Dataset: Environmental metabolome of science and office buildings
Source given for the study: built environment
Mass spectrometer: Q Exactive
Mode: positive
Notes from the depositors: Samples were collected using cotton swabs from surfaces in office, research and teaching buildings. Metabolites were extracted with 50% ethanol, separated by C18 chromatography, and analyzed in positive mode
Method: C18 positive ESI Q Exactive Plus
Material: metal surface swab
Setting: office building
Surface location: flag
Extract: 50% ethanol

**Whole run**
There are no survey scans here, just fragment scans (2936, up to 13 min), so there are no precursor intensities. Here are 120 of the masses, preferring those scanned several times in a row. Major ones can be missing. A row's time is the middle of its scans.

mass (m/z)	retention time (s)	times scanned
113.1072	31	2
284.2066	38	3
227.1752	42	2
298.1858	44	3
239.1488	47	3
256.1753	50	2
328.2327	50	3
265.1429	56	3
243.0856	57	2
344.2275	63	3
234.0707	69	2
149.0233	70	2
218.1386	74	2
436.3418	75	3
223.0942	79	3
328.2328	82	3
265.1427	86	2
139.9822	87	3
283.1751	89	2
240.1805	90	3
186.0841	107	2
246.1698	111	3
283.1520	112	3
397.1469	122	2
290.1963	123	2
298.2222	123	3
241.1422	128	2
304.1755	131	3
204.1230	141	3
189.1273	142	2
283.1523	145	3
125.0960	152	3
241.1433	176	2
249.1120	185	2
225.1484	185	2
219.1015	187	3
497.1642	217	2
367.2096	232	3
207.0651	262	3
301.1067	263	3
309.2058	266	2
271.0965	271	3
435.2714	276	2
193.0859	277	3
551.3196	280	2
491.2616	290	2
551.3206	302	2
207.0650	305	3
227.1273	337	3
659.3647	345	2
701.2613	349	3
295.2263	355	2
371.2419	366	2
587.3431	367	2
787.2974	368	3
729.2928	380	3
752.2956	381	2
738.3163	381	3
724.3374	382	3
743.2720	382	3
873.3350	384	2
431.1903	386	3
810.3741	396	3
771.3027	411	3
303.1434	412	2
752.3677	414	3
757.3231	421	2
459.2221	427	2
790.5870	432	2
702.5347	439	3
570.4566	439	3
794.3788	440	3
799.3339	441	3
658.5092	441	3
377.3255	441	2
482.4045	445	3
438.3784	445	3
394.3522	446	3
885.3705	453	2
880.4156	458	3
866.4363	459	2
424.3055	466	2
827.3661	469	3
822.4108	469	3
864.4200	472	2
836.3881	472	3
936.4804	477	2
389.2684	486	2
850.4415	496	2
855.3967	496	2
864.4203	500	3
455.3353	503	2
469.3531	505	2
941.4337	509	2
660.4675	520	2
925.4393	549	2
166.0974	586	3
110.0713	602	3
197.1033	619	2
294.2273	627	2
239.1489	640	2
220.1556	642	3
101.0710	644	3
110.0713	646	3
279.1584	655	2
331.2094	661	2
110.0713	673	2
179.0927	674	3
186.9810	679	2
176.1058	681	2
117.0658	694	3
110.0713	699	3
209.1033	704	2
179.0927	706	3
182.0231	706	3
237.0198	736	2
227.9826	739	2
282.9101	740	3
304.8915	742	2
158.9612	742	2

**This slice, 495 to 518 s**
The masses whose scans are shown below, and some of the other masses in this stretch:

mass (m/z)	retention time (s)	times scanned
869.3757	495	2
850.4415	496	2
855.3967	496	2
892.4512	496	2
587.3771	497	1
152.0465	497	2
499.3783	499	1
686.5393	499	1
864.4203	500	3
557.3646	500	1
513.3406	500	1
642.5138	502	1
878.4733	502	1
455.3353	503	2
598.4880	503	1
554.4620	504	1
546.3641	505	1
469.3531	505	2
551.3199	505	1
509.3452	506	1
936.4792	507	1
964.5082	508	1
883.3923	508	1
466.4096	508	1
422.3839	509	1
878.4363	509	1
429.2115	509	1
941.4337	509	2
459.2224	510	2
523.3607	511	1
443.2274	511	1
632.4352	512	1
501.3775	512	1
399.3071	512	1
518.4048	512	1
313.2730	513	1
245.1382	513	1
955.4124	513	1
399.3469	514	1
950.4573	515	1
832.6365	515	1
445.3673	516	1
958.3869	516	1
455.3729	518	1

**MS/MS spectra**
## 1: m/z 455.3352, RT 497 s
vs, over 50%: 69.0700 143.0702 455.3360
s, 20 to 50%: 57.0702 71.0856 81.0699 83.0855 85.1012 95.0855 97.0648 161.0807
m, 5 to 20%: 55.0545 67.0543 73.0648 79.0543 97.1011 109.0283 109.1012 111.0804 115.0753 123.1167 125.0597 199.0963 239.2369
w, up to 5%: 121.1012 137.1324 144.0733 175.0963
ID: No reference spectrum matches. Candidate ion formulas, none certain: C26H47O6+, score 0.46. Fragments with one fitting formula: 161.0807 C7H13O4+, 143.0702 C7H11O3+, 125.0597 C7H9O2+, 123.1167 C9H15+, 115.0753 C6H11O2+, 111.0804 C7H11O+, 109.1012 C8H13+, 109.0283 C6H5O2+, 97.1011 C7H13+, 97.0648 C6H9O+, 95.0855 C7H11+, 85.1012 C6H13+, 83.0855 C6H11+, 81.0699 C6H9+, 79.0543 C6H7+, 73.0648 C4H9O+, 71.0856 C5H11+, 69.0700 C5H9+, 67.0543 C5H7+, 57.0702 C4H9+, 55.0545 C4H7+.

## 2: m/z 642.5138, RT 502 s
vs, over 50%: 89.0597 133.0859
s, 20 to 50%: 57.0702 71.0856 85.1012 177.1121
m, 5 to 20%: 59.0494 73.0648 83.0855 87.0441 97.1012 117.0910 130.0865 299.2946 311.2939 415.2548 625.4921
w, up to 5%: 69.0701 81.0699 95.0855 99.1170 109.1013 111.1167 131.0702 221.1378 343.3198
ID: Ion formula C33H72NO10+; adduct and structure open.
Annotated peaks:
- 57.0702 = C4H9+
- 59.0494 = C3H7O+
- 69.0701 = C5H9+
- 71.0856 = C5H11+
- 73.0648 = C4H9O+
- 81.0699 = C6H9+
- 83.0855 = C6H11+
- 85.1012 = C6H13+
- 87.0441 = C4H7O2+
- 89.0597 = C4H9O2+
- 95.0855 = C7H11+
- 97.1012 = C7H13+
- 117.0910 = C6H13O2+
- 131.0702 = C6H11O3+
- 133.0859 = C6H13O3+
- 177.1121 = C8H17O4+
- 221.1378 = C10H21O5+
- 299.2946 = C19H39O2+
- 311.2939 = C20H39O2+
- 343.3198 = C21H43O3+
- 415.2548 = C18H39O10+

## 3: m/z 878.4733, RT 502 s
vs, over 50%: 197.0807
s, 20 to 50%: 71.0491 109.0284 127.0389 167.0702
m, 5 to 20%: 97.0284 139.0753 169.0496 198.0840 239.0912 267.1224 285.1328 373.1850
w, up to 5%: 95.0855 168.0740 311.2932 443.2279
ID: Tentative composition C42H72NO18+.
Annotated peaks:
- 71.0491 = C4H7O+
- 97.0284 = C5H5O2+
- 109.0284 = C6H5O2+
- 127.0389 = C6H7O3+
- 139.0753 = C8H11O2+
- 167.0702 = C9H11O3+
- 169.0496 = C8H9O4+
- 197.0807 = C10H13O4+
- 239.0912 = C12H15O5+
- 267.1224 = C14H19O5+
- 285.1328 = C14H21O6+
- 311.2932 = C20H39O2+
- 373.1850 = C18H29O8+

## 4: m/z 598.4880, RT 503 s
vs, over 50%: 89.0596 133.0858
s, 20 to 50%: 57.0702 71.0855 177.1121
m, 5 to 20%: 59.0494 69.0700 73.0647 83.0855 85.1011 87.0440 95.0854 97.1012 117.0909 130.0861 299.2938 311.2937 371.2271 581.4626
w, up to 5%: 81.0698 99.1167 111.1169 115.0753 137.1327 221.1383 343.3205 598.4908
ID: Ion formula C31H68NO9+; adduct and structure open.
Annotated peaks:
- 57.0702 = C4H9+
- 59.0494 = C3H7O+
- 69.0700 = C5H9+
- 71.0855 = C5H11+
- 73.0647 = C4H9O+
- 83.0855 = C6H11+
- 85.1011 = C6H13+
- 87.0440 = C4H7O2+
- 95.0854 = C7H11+
- 97.1012 = C7H13+
- 115.0753 = C6H11O2+
- 117.0909 = C6H13O2+
- 299.2938 = C19H39O2+
- 311.2937 = C20H39O2+
- 371.2271 = C16H35O9+
- 581.4626 = C31H65O9+ (NH3 lost)
- 598.4908 = precursor

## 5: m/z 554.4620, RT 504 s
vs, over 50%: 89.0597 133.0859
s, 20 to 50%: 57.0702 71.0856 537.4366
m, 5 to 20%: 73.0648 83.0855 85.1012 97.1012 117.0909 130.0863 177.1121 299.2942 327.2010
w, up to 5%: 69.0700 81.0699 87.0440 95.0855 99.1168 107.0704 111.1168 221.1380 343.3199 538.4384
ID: Ion formula C29H64NO8+; adduct and structure open. Likely class: Organooxygen compounds.
Annotated peaks:
- 57.0702 = C4H9+
- 69.0700 = C5H9+
- 71.0856 = C5H11+
- 73.0648 = C4H9O+
- 81.0699 = C6H9+
- 83.0855 = C6H11+
- 85.1012 = C6H13+
- 87.0440 = C4H7O2+
- 97.1012 = C7H13+
- 117.0909 = C6H13O2+
- 299.2942 = C19H39O2+
- 327.2010 = C14H31O8+
- 537.4366 = C29H61O8+ (NH3 lost)

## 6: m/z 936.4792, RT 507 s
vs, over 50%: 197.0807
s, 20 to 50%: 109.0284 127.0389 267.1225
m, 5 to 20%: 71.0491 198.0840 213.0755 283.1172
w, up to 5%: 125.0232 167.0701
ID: Ion C44H74NO20+, likely [M+NH4]+ of C44H70O20; structure open. Likely class: Organooxygen compounds.
Annotated peaks:
- 71.0491 = C4H7O+
- 109.0284 = C6H5O2+
- 127.0389 = C6H7O3+
- 197.0807 = C10H13O4+
- 213.0755 = C10H13O5+
- 267.1225 = C14H19O5+
- 283.1172 = C14H19O6+

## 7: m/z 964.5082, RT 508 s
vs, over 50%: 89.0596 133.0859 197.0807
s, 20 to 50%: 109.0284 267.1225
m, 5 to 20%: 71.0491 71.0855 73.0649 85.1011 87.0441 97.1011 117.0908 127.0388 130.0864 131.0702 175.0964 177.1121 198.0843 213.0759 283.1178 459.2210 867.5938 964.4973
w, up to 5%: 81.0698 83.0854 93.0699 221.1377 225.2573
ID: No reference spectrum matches. No confident formula. Fragments with one fitting formula: 133.0859 C6H13O3+, 131.0702 C6H11O3+, 130.0864 C6H12NO2+, 127.0388 C6H7O3+, 117.0908 C6H13O2+, 109.0284 C6H5O2+, 97.1011 C7H13+, 89.0596 C4H9O2+, 87.0441 C4H7O2+, 85.1011 C6H13+, 73.0649 C4H9O+, 71.0855 C5H11+, 71.0491 C4H7O+. Commonly read as 133.0859 (polyethylene glycol unit), 89.0596 (polyethylene glycol unit), though other structures fit.

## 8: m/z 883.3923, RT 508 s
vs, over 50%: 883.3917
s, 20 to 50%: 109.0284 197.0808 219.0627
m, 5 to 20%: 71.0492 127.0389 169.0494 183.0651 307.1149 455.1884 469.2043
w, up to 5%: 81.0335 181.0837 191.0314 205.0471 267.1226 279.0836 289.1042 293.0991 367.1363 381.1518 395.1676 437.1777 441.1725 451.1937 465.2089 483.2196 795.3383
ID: Tentative composition C41H64NaO19+.
Annotated peaks:
- 71.0492 = C4H7O+
- 81.0335 = C5H5O+
- 109.0284 = C6H5O2+
- 127.0389 = C6H7O3+
- 169.0494 = C8H9O4+
- 181.0837 = C8H14NaO3+
- 183.0651 = C9H11O4+
- 191.0314 = C8H8NaO4+
- 197.0808 = C10H13O4+
- 205.0471 = C9H10NaO4+
- 219.0627 = C10H12NaO4+
- 267.1226 = C14H19O5+
- 279.0836 = C12H16NaO6+
- 289.1042 = C14H18NaO5+
- 293.0991 = C13H18NaO6+
- 307.1149 = C14H20NaO6+
- 367.1363 = C16H24NaO8+
- 381.1518 = C17H26NaO8+
- 395.1676 = C18H28NaO8+
- 437.1777 = C20H30NaO9+
- 441.1725 = C19H30NaO10+
- 451.1937 = C21H32NaO9+
- 455.1884 = C20H32NaO10+
- 465.2089 = C22H34NaO9+
- 469.2043 = C21H34NaO10+
- 483.2196 = C22H36NaO10+
- 795.3383 = C37H56NaO17+ (C4H8O2 lost)
- 883.3917 = precursor

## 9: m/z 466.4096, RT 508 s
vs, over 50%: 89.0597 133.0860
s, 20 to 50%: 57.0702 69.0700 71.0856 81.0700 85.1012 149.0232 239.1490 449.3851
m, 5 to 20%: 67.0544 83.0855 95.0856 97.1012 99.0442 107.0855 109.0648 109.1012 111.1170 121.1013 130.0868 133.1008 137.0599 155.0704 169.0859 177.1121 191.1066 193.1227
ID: Ion C25H56NO6+, likely [M+NH4]+ of C25H52O6; structure open.
Annotated peaks:
- 57.0702 = C4H9+
- 67.0544 = C5H7+
- 69.0700 = C5H9+
- 71.0856 = C5H11+
- 81.0700 = C6H9+
- 83.0855 = C6H11+
- 85.1012 = C6H13+
- 95.0856 = C7H11+
- 97.1012 = C7H13+
- 99.0442 = C5H7O2+
- 107.0855 = C8H11+
- 109.0648 = C7H9O+
- 109.1012 = C8H13+
- 111.1170 = C8H15+
- 121.1013 = C9H13+
- 133.1008 = C10H13+
- 137.0599 = C8H9O2+
- 155.0704 = C8H11O3+
- 169.0859 = C9H13O3+
- 193.1227 = C12H17O2+
- 239.1490 = C10H23O6+
Possible structures for C25H52O6 [M+NH4]+ (probability):
- CCCCCCCCCCCCCCCOCCOCCOCCOCCOCCO 0.29
- CC(C)CCCC(C)CCCC(C)CCOCCOCCOCCOCCOCCO 0.03
- not listed 0.68

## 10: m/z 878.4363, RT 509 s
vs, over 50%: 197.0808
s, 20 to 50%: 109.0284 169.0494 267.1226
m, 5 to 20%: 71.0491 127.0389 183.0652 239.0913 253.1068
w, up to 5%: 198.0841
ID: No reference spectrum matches. No confident formula. Fragments with one fitting formula: 169.0494 C8H9O4+, 127.0389 C6H7O3+, 109.0284 C6H5O2+, 71.0491 C4H7O+.

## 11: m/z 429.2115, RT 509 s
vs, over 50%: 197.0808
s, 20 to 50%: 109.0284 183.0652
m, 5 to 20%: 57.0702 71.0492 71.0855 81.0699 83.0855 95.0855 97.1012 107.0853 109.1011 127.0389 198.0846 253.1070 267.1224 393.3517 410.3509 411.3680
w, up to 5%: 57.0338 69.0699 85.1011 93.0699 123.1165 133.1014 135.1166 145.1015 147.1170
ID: Tentative composition C21H33O9+.
Annotated peaks:
- 57.0338 = C3H5O+
- 57.0702 = C4H9+
- 69.0699 = C5H9+
- 71.0492 = C4H7O+
- 71.0855 = C5H11+
- 81.0699 = C6H9+
- 83.0855 = C6H11+
- 85.1011 = C6H13+
- 95.0855 = C7H11+
- 97.1012 = C7H13+
- 107.0853 = C8H11+
- 109.0284 = C6H5O2+
- 109.1011 = C8H13+
- 123.1165 = C9H15+
- 127.0389 = C6H7O3+
- 133.1014 = C10H13+
- 135.1166 = C10H15+
- 183.0652 = C9H11O4+
- 197.0808 = C10H13O4+
- 253.1070 = C13H17O5+
- 267.1224 = C14H19O5+

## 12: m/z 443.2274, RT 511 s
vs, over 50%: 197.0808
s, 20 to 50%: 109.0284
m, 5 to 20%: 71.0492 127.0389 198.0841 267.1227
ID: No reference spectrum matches. Candidate ion formulas, none certain: C22H35O9+, score 0.88. Top candidate: [M+H]+ of C22H34O9. If C22H35O9+: peaks explained: 267.1227 C14H19O5+, 197.0808 C10H13O4+, 127.0389 C6H7O3+, 109.0284 C6H5O2+, 71.0492 C4H7O+.

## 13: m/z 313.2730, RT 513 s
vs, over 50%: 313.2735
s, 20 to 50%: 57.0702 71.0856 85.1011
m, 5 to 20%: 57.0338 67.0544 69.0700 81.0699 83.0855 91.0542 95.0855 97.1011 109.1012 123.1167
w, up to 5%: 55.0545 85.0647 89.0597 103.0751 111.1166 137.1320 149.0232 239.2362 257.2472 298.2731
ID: Ion formula C19H37O3+; adduct and structure open. Likely class: Glycerolipids.
Annotated peaks:
- 55.0545 = C4H7+
- 57.0338 = C3H5O+
- 57.0702 = C4H9+
- 67.0544 = C5H7+
- 69.0700 = C5H9+
- 71.0856 = C5H11+
- 81.0699 = C6H9+
- 83.0855 = C6H11+
- 85.1011 = C6H13+
- 91.0542 = C7H7+
- 95.0855 = C7H11+
- 97.1011 = C7H13+
- 103.0751 = C5H11O2+
- 109.1012 = C8H13+
- 111.1166 = C8H15+
- 123.1167 = C9H15+
- 137.1320 = C10H17+
- 239.2362 = C16H31O+ (C3H6O2 lost)
- 257.2472 = C16H33O2+ (C3H4O lost)
- 313.2735 = precursor

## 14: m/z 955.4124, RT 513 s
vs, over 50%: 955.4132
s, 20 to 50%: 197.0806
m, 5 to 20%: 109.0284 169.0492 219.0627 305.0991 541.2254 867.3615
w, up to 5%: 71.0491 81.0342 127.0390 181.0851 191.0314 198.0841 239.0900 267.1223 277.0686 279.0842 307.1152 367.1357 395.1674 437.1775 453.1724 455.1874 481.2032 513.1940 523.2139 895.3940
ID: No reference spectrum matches. No confident formula. Fragments with one fitting formula: 127.0390 C6H7O3+, 109.0284 C6H5O2+, 71.0491 C4H7O+.

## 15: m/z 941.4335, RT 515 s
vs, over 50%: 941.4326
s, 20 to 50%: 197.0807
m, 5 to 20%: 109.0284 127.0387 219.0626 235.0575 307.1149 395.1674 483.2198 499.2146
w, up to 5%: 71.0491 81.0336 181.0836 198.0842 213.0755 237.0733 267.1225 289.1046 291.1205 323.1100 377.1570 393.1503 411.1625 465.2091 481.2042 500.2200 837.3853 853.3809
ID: Elutes with scan 6, and the two masses fit one molecule, C44H70O20, as [M+NH4]+ there and [M+Na]+ here. So this ion is probably C44H70NaO20+.
Annotated peaks:
- 71.0491 = C4H7O+
- 81.0336 = C5H5O+
- 109.0284 = C6H5O2+
- 127.0387 = C6H7O3+
- 181.0836 = C8H14NaO3+
- 197.0807 = C10H13O4+
- 213.0755 = C10H13O5+
- 219.0626 = C10H12NaO4+
- 235.0575 = C10H12NaO5+
- 237.0733 = C10H14NaO5+
- 267.1225 = C14H19O5+
- 289.1046 = C14H18NaO5+
- 291.1205 = C14H20NaO5+
- 307.1149 = C14H20NaO6+
- 323.1100 = C14H20NaO7+
- 377.1570 = C18H26NaO7+
- 395.1674 = C18H28NaO8+
- 411.1625 = C18H28NaO9+
- 465.2091 = C22H34NaO9+
- 481.2042 = C22H34NaO10+
- 483.2198 = C22H36NaO10+
- 499.2146 = C22H36NaO11+
- 837.3853 = C40H62NaO17+
- 853.3809 = C40H62NaO18+ (C4H8O2 lost)
- 941.4326 = precursor

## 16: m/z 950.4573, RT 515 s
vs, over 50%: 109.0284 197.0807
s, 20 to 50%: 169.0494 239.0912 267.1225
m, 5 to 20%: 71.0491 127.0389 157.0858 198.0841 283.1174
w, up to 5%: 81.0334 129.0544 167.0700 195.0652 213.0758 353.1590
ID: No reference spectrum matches. No confident formula. Fragments with one fitting formula: 169.0494 C8H9O4+, 157.0858 C8H13O3+, 127.0389 C6H7O3+, 109.0284 C6H5O2+, 71.0491 C4H7O+.

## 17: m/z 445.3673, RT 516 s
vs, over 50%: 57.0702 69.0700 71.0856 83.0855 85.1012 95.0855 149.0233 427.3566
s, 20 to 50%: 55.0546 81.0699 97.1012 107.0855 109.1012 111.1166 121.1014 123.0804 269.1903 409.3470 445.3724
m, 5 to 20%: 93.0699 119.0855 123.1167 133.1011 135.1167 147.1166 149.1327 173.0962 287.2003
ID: Ion C29H49O3+, likely [M+H]+ of C29H48O3; structure open.
Annotated peaks:
- 55.0546 = C4H7+
- 57.0702 = C4H9+
- 69.0700 = C5H9+
- 71.0856 = C5H11+
- 81.0699 = C6H9+
- 83.0855 = C6H11+
- 85.1012 = C6H13+
- 93.0699 = C7H9+
- 95.0855 = C7H11+
- 97.1012 = C7H13+
- 107.0855 = C8H11+
- 109.1012 = C8H13+
- 111.1166 = C8H15+
- 119.0855 = C9H11+
- 121.1014 = C9H13+
- 123.0804 = C8H11O+
- 123.1167 = C9H15+
- 133.1011 = C10H13+
- 135.1167 = C10H15+
- 147.1166 = C11H15+
- 149.0233 = C8H5O3+
- 149.1327 = C11H17+
- 173.0962 = C12H13O+
- 287.2003 = C19H27O2+
- 409.3470 = C29H45O+ (2 H2O lost)
- 427.3566 = C29H47O2+ (H2O lost)
- 445.3724 = precursor

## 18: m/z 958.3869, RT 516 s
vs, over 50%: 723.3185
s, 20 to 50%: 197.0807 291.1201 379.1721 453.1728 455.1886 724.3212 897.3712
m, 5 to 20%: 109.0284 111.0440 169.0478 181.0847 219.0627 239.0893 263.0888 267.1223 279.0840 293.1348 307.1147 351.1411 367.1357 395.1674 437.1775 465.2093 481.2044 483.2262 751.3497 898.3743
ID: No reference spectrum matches. No confident formula. Fragments with one fitting formula: 111.0440 C6H7O2+, 109.0284 C6H5O2+.

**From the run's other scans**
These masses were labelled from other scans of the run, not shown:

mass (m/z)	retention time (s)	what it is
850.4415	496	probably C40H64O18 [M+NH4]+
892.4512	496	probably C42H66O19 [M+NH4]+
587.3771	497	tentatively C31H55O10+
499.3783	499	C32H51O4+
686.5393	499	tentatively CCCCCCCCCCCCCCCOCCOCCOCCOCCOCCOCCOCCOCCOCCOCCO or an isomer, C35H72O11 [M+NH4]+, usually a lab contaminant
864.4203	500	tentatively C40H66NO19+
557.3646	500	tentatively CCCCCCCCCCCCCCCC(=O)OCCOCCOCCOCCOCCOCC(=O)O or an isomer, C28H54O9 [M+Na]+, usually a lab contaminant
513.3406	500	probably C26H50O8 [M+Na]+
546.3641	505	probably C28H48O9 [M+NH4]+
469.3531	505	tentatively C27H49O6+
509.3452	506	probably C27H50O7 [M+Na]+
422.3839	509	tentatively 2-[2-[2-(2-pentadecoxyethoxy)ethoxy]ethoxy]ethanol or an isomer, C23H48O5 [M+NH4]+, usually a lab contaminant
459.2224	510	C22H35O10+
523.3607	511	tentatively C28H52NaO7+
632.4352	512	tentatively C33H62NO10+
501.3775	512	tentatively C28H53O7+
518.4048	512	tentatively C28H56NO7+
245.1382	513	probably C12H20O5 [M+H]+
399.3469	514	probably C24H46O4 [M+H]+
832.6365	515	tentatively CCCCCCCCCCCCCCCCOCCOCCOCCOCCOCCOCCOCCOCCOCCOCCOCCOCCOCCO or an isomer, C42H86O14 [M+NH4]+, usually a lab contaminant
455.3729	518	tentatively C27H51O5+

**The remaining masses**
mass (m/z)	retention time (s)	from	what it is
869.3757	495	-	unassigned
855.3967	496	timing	probably [M+Na]+ of the molecule that gives 850.4415 (C40H64O18)
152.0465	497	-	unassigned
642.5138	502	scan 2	C33H72NO10+
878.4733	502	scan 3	tentatively C42H72NO18+
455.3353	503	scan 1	unassigned
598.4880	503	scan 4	C31H68NO9+
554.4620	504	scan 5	C29H64NO8+
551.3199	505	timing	probably [M+Na]+ of the molecule that gives 546.3641 (C28H48O9)
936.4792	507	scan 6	probably C44H70O20 [M+NH4]+
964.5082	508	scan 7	unassigned
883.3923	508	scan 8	tentatively C41H64NaO19+
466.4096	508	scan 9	probably C25H52O6 [M+NH4]+
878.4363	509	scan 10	unassigned
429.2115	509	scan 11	tentatively C21H33O9+
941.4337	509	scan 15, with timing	probably [M+Na]+ of the molecule that gives 936.4792 (C44H70O20)
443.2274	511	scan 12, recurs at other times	unassigned (perhaps background, or a peak's tail)
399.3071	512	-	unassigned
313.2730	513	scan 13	C19H37O3+
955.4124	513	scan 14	unassigned
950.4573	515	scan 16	unassigned
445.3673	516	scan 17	probably C29H48O3 [M+H]+
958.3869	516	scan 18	unassigned

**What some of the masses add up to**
- At 496 s, 2 masses probably come from one molecule, C40H64O18: 850.4415 [M+NH4]+ and 855.3967 [M+Na]+.
- At 505 s, 2 masses probably come from one molecule, C28H48O9: 546.3641 [M+NH4]+ and 551.3199 [M+Na]+.
- At 507 s, 2 masses probably come from one molecule, C44H70O20: 936.4792 [M+NH4]+ and 941.4337 [M+Na]+.